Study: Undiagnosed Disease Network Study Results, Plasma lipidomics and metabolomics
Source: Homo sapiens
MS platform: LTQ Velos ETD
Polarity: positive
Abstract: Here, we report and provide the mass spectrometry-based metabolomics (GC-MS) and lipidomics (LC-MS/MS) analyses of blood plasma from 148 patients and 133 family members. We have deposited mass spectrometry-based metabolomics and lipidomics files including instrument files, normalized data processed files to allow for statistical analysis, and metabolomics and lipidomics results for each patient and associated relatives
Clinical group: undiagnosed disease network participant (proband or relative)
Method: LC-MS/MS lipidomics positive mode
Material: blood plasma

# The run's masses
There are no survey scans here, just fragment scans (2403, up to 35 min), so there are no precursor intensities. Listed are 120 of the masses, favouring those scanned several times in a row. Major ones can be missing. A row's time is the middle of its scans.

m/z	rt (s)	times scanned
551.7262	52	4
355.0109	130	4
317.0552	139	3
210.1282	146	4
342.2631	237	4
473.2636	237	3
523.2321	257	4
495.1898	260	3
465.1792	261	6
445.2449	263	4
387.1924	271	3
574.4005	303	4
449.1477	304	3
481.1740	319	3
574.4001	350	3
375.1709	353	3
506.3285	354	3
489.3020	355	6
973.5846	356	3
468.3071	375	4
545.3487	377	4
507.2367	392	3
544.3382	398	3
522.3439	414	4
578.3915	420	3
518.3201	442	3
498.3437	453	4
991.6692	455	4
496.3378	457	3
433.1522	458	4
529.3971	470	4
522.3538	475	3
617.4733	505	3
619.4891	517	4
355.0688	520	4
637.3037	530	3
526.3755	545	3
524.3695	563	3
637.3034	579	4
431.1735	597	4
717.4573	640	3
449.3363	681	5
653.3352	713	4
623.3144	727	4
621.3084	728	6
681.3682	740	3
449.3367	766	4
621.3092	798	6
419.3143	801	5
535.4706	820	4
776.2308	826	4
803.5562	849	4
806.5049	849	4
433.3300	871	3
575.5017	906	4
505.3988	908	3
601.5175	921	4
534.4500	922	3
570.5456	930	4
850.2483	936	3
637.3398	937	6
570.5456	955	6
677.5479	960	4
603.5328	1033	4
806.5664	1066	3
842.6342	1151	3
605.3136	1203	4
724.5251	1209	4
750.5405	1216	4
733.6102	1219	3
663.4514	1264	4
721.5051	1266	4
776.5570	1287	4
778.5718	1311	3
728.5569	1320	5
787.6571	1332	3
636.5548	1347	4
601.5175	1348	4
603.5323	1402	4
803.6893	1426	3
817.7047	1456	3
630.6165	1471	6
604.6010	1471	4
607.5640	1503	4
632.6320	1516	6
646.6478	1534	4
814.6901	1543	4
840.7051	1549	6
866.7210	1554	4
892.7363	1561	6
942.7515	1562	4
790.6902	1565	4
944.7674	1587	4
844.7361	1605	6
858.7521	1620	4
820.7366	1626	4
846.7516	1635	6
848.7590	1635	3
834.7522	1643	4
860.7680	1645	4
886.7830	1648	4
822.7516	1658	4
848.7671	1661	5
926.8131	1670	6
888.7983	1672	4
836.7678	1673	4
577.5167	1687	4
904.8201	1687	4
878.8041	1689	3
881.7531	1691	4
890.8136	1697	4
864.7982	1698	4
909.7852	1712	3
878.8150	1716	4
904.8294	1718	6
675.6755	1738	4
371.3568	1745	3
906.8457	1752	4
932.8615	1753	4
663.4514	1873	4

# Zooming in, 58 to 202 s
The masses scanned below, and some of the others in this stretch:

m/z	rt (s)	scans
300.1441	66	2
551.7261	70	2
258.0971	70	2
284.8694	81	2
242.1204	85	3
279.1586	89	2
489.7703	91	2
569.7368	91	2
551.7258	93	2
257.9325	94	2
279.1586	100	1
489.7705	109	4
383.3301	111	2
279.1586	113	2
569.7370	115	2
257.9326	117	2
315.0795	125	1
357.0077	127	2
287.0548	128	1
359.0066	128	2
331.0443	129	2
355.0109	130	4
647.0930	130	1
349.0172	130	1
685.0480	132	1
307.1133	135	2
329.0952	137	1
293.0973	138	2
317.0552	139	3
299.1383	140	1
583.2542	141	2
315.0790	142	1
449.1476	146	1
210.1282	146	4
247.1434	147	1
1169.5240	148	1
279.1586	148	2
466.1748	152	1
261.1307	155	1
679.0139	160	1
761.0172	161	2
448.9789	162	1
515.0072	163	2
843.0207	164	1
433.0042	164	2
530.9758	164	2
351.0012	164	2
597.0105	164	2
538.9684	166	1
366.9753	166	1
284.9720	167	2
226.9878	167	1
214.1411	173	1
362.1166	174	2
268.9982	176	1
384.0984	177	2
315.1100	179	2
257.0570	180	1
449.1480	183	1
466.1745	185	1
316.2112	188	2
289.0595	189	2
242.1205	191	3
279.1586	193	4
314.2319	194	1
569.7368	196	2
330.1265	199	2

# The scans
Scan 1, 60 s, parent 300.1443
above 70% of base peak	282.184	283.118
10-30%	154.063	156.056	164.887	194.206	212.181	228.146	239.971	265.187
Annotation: Precursor loses NH3 to 283.118. Fragments with one fitting formula: 156.056 C9H6N3+. Formula: undetermined. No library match.

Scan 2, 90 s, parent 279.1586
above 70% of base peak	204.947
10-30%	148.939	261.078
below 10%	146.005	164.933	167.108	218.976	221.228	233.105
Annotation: Ion formula probably C16H23O4+. This scan alone may not settle the call. Much of the strong signal is not assigned to this ion.

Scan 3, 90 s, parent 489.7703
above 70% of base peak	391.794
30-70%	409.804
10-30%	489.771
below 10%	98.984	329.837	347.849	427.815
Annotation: Reads as inorganic or metal-containing ion.

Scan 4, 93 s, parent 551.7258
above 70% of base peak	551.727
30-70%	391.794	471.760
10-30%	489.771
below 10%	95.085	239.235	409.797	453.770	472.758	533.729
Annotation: Reads as inorganic or metal-containing ion.

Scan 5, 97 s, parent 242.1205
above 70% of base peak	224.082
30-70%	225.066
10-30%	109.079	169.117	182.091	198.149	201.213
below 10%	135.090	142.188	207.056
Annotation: Ion formula probably C12H20NO2S+. This scan alone may not settle the call. Much of the strong signal is not assigned to this ion.

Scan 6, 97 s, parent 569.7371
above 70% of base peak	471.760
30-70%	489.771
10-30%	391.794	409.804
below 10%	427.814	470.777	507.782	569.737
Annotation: Reads as inorganic or metal-containing ion.

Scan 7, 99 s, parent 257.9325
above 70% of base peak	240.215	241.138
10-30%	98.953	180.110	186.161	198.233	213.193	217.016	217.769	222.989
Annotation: Reads as inorganic or metal-containing ion. This scan alone may not settle the call.

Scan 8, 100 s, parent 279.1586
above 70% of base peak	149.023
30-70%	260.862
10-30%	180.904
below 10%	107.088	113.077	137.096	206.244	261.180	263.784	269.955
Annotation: Ion C16H23O4+, likely [M+H]+ of C16H22O4; structure open. Class: Benzene and substituted derivatives.
Fragment ions:
  149.023: C8H5O3+
  137.096: C9H13O+

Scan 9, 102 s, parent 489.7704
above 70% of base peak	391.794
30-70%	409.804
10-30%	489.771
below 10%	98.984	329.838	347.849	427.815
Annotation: Reads as inorganic or metal-containing ion.

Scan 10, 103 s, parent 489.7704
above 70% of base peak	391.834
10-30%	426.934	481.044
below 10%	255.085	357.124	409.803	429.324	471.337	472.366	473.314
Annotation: Reads as inorganic or metal-containing ion. This scan alone may not settle the call.

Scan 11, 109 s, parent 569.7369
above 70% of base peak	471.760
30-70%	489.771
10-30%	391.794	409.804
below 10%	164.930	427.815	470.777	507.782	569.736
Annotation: Reads as inorganic or metal-containing ion.

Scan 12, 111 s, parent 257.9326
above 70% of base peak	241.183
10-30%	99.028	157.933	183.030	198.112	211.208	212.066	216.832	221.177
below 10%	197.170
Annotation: Reads as inorganic or metal-containing ion. This scan alone may not settle the call.

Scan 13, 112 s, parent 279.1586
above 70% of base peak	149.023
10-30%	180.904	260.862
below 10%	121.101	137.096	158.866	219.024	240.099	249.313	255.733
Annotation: Ion C16H23O4+, likely [M+H]+ of C16H22O4; structure open.
Fragment ions:
  149.023: C8H5O3+
  137.096: C9H13O+

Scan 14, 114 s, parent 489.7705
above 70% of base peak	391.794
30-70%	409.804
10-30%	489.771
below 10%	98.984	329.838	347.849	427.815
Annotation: Reads as inorganic or metal-containing ion.

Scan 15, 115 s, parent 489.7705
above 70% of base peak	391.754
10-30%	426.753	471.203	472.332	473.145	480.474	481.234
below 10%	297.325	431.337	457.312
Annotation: Reads as inorganic or metal-containing ion. This scan alone may not settle the call.

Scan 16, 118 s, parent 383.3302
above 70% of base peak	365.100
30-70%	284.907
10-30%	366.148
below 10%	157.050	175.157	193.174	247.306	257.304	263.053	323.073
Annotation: Ion formula probably C27H43O+. This scan alone may not settle the call. Much of the strong signal is not assigned to this ion.

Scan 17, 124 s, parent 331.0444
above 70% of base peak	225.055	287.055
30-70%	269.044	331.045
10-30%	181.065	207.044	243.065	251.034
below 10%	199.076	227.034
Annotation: Precursor loses CO2 to 287.055. Tentative formulas, best first: C16H11O8+ 0.89. If C16H11O8+: assigned product ions: 287.055 C15H11O6+, 269.044 C15H9O5+, 243.065 C14H11O4+, 227.034 C13H7O4+, 225.055 C14H9O3+, 199.076 C13H11O2+, 181.065 C13H9O+. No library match.

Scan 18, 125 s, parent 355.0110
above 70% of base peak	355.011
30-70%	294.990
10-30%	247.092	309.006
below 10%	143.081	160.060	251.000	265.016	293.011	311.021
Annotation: Precursor loses CH2O2 to 309.006, C2H4O2 to 294.990. Fragments with one fitting formula: 143.081 C6H11N2O2+. Formula: undetermined. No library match.

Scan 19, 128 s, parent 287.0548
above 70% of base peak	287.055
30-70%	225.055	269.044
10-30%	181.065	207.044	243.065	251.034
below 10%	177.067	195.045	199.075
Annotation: Precursor loses H2O to 269.044, 2 H2O to 251.034, CO2 to 243.065. Tentative formulas, best first: C15H11O6+ 0.82. If right, neutral C15H10O6, [M+H]+. If C15H11O6+: assigned product ions: 269.044 C15H9O5+, 243.065 C14H11O4+, 225.055 C14H9O3+, 199.075 C13H11O2+, 181.065 C13H9O+. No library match. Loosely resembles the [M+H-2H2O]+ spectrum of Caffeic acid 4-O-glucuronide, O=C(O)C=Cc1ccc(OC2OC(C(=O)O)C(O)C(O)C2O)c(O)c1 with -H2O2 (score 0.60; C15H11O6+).

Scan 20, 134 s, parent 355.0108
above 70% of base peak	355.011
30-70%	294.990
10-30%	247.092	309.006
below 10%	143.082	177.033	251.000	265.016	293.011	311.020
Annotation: Precursor loses CH2O2 to 309.006, C2H4O2 to 294.990. Fragments with one fitting formula: 143.082 C6H11N2O2+. Formula: undetermined. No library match.

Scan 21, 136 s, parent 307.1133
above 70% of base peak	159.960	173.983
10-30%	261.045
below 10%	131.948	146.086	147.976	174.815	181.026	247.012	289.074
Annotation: Composition C11H19N2O8+; not identified further. This scan alone may not settle the call. Much of the strong signal is not assigned to this ion.

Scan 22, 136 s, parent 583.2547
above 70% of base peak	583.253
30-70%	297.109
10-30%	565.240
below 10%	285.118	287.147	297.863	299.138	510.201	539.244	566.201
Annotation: Ion formula probably C33H35N4O6+. This scan alone may not settle the call.

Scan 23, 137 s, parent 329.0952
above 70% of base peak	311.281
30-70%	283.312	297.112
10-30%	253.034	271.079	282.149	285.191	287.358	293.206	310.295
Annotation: Formula: undetermined. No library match.

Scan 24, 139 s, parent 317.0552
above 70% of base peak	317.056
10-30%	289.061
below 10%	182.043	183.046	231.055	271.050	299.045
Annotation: Precursor loses H2O to 299.045, CO to 289.061, CH2O2 to 271.050. Tentative formulas, best first: C10H13N4O6S+ 0.10. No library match.

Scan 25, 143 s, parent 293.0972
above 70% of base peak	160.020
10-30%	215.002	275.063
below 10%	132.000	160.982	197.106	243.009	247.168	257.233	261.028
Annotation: Composition C10H17N2O8+; not identified further. This scan alone may not settle the call. Much of the strong signal is not assigned to this ion.

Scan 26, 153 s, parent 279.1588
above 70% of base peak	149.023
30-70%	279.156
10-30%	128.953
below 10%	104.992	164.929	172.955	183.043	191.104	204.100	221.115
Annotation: Ion C16H23O4+, likely [M+H]+ of C16H22O4; structure open. This scan alone may not settle the call.
Candidates for C16H22O4 [M+H]+, with the chance of each:
  0.29 Dibutyl phthalate, CCCCOC(=O)c1ccccc1C(=O)OCCCC
  0.09 Diisobutyl phthalate, CC(C)COC(=O)c1ccccc1C(=O)OCC(C)C
  0.06 MEHP, CCCCC(CC)COC(=O)c1ccccc1C(=O)O
  0.04 Octyl hydrogen phthalate, CCCCCCCCOC(=O)c1ccccc1C(=O)O
  0.52 not listed
Fragment ions:
  279.156: C16H23O4+ precursor
  149.023: C8H5O3+

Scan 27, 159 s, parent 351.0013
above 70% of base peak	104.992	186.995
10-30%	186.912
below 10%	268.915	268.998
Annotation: Probably not a sample metabolite as such: salt cluster ion, C8H12O8Na5+.

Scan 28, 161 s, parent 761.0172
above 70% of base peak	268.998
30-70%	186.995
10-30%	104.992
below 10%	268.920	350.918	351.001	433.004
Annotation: Probably not a sample metabolite as such: salt cluster ion, C18H27O18Na10+.

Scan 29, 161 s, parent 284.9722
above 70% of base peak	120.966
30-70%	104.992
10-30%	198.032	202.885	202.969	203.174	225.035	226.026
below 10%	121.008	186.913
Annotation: Probably not a sample metabolite as such: salt cluster ion, C6H9O6Na3K+.

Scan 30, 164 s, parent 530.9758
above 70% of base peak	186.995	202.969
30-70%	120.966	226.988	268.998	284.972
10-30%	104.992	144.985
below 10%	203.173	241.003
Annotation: Reads as inorganic or metal-containing ion.

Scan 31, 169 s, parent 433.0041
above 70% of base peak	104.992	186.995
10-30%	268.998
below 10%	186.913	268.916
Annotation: Probably not a sample metabolite as such: salt cluster ion, C10H15O10Na6+.

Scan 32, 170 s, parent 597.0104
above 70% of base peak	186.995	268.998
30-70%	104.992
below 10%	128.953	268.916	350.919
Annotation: Probably not a sample metabolite as such: salt cluster ion, C14H21O14Na8+.

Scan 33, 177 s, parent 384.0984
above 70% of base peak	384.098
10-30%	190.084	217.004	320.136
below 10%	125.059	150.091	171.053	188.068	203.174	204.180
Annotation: [M+Na]+ of C17H19N3O4S, probably Omeprazole sulfone, COc1ccc2nc(S(=O)(=O)Cc3ncc(C)c(OC)c3C)[nH]c2c1.
Candidates for C17H19N3O4S [M+Na]+, with the chance of each:
  0.88 Omeprazole sulfone, COc1ccc2nc(S(=O)(=O)Cc3ncc(C)c(OC)c3C)[nH]c2c1
  0.05 5-hydroxyomeprazole, COc1ccc2nc([S+]([O-])Cc3ncc(CO)c(OC)c3C)[nH]c2c1
  0.07 not listed
Fragment ions:
  384.098: C17H19N3NaO4S+ precursor
  320.136: C17H19N3NaO2+ (O2S lost)
  217.004: C8H6N2NaO2S+
  190.084: C9H13NNaO2+
  188.068: C9H11NNaO2+
  171.053: C8H8N2NaO+
  150.091: C9H12NO+
  125.059: C7H9O2+

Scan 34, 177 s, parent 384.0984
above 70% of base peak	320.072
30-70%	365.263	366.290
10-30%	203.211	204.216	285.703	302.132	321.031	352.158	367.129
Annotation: Composition C17H19N3NaO4S+; not identified further. This scan alone may not settle the call.

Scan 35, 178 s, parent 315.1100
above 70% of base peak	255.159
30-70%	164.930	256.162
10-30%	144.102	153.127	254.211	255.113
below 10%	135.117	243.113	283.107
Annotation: Fragments with one fitting formula: 153.127 C10H17O+, 144.102 C7H14NO2+, 135.117 C10H15+. Formula: undetermined. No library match.

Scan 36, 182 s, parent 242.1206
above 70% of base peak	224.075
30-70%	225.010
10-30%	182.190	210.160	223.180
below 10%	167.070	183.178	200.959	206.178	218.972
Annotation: Ion formula probably C12H20NO2S+. This scan alone may not settle the call. Much of the strong signal is not assigned to this ion.

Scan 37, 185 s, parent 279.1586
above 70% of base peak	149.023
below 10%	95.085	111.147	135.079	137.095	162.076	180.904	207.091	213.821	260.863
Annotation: Ion C16H23O4+, likely [M+H]+ of C16H22O4; structure open.
Fragment ions:
  149.023: C8H5O3+

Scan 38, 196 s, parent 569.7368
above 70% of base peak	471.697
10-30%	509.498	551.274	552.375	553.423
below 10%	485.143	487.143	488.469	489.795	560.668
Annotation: Reads as inorganic or metal-containing ion. This scan alone may not settle the call.

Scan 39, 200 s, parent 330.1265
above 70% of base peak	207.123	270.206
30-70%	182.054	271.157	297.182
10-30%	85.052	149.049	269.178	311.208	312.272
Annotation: Composition C17H20N3O2S+; not identified further. This scan alone may not settle the call. Much of the strong signal is not assigned to this ion.

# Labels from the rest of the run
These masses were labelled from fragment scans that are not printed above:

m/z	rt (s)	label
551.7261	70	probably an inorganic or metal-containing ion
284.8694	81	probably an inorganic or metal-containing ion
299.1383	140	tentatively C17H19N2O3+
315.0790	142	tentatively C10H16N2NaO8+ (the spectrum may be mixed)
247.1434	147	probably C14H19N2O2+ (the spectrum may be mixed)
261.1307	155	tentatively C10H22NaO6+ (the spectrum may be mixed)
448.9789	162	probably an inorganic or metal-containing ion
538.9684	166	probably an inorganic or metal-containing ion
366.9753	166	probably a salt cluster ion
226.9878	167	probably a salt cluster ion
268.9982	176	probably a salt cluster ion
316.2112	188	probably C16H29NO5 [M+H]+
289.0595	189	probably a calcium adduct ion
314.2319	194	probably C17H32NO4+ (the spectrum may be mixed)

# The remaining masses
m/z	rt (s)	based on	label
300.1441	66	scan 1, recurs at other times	unassigned (perhaps background, or a peak's tail)
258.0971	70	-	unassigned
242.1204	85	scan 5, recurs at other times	tentatively C12H20NO2S+ (the spectrum may be mixed) (perhaps background, or a peak's tail)
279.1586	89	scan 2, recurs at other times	tentatively C16H23O4+ (the spectrum may be mixed) (perhaps background, or a peak's tail)
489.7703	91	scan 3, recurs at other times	probably an inorganic or metal-containing ion (perhaps background, or a peak's tail)
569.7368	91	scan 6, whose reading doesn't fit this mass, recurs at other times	unassigned (perhaps background, or a peak's tail)
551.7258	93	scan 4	probably an inorganic or metal-containing ion
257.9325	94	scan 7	probably an inorganic or metal-containing ion
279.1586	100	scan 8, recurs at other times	probably C16H22O4 [M+H]+ (perhaps background, or a peak's tail)
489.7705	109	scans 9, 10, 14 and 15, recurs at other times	probably an inorganic or metal-containing ion (perhaps background, or a peak's tail)
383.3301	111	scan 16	tentatively C27H43O+ (the spectrum may be mixed)
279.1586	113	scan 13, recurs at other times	probably C16H22O4 [M+H]+ (perhaps background, or a peak's tail)
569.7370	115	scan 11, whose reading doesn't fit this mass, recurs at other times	unassigned (perhaps background, or a peak's tail)
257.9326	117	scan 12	probably an inorganic or metal-containing ion
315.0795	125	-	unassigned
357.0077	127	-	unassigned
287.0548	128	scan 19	unassigned
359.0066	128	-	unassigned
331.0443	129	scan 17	unassigned
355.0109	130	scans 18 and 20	unassigned
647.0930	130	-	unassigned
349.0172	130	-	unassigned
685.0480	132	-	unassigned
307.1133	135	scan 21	probably C11H19N2O8+ (the spectrum may be mixed)
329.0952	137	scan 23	unassigned
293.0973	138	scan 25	probably C10H17N2O8+ (the spectrum may be mixed)
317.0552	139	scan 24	unassigned
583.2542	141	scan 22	tentatively C33H35N4O6+
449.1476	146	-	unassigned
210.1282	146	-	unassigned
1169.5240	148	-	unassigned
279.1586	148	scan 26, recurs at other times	probably C16H22O4 [M+H]+ (perhaps background, or a peak's tail)
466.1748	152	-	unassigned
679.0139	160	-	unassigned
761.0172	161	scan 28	probably a salt cluster ion
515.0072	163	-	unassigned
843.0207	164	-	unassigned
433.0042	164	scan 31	probably a salt cluster ion
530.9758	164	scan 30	probably an inorganic or metal-containing ion
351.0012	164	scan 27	probably a salt cluster ion
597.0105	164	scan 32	probably a salt cluster ion
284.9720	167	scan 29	probably a salt cluster ion
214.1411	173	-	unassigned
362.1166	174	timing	probably [M+H]+ of the molecule that gives 384.0984 (likely Omeprazole sulfone)
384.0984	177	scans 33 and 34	likely Omeprazole sulfone, C17H19N3O4S [M+Na]+
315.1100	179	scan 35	unassigned
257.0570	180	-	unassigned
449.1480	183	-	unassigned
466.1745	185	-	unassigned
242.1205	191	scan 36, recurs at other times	tentatively C12H20NO2S+ (the spectrum may be mixed) (perhaps background, or a peak's tail)
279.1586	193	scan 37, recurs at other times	probably C16H22O4 [M+H]+ (perhaps background, or a peak's tail)
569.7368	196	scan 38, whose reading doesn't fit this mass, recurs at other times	unassigned (perhaps background, or a peak's tail)
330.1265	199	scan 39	probably C17H20N3O2S+ (the spectrum may be mixed)

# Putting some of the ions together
- At 177 s, 2 masses probably come from one molecule, likely Omeprazole sulfone (C17H19N3O4S): 384.0984 [M+Na]+ and 362.1166 [M+H]+.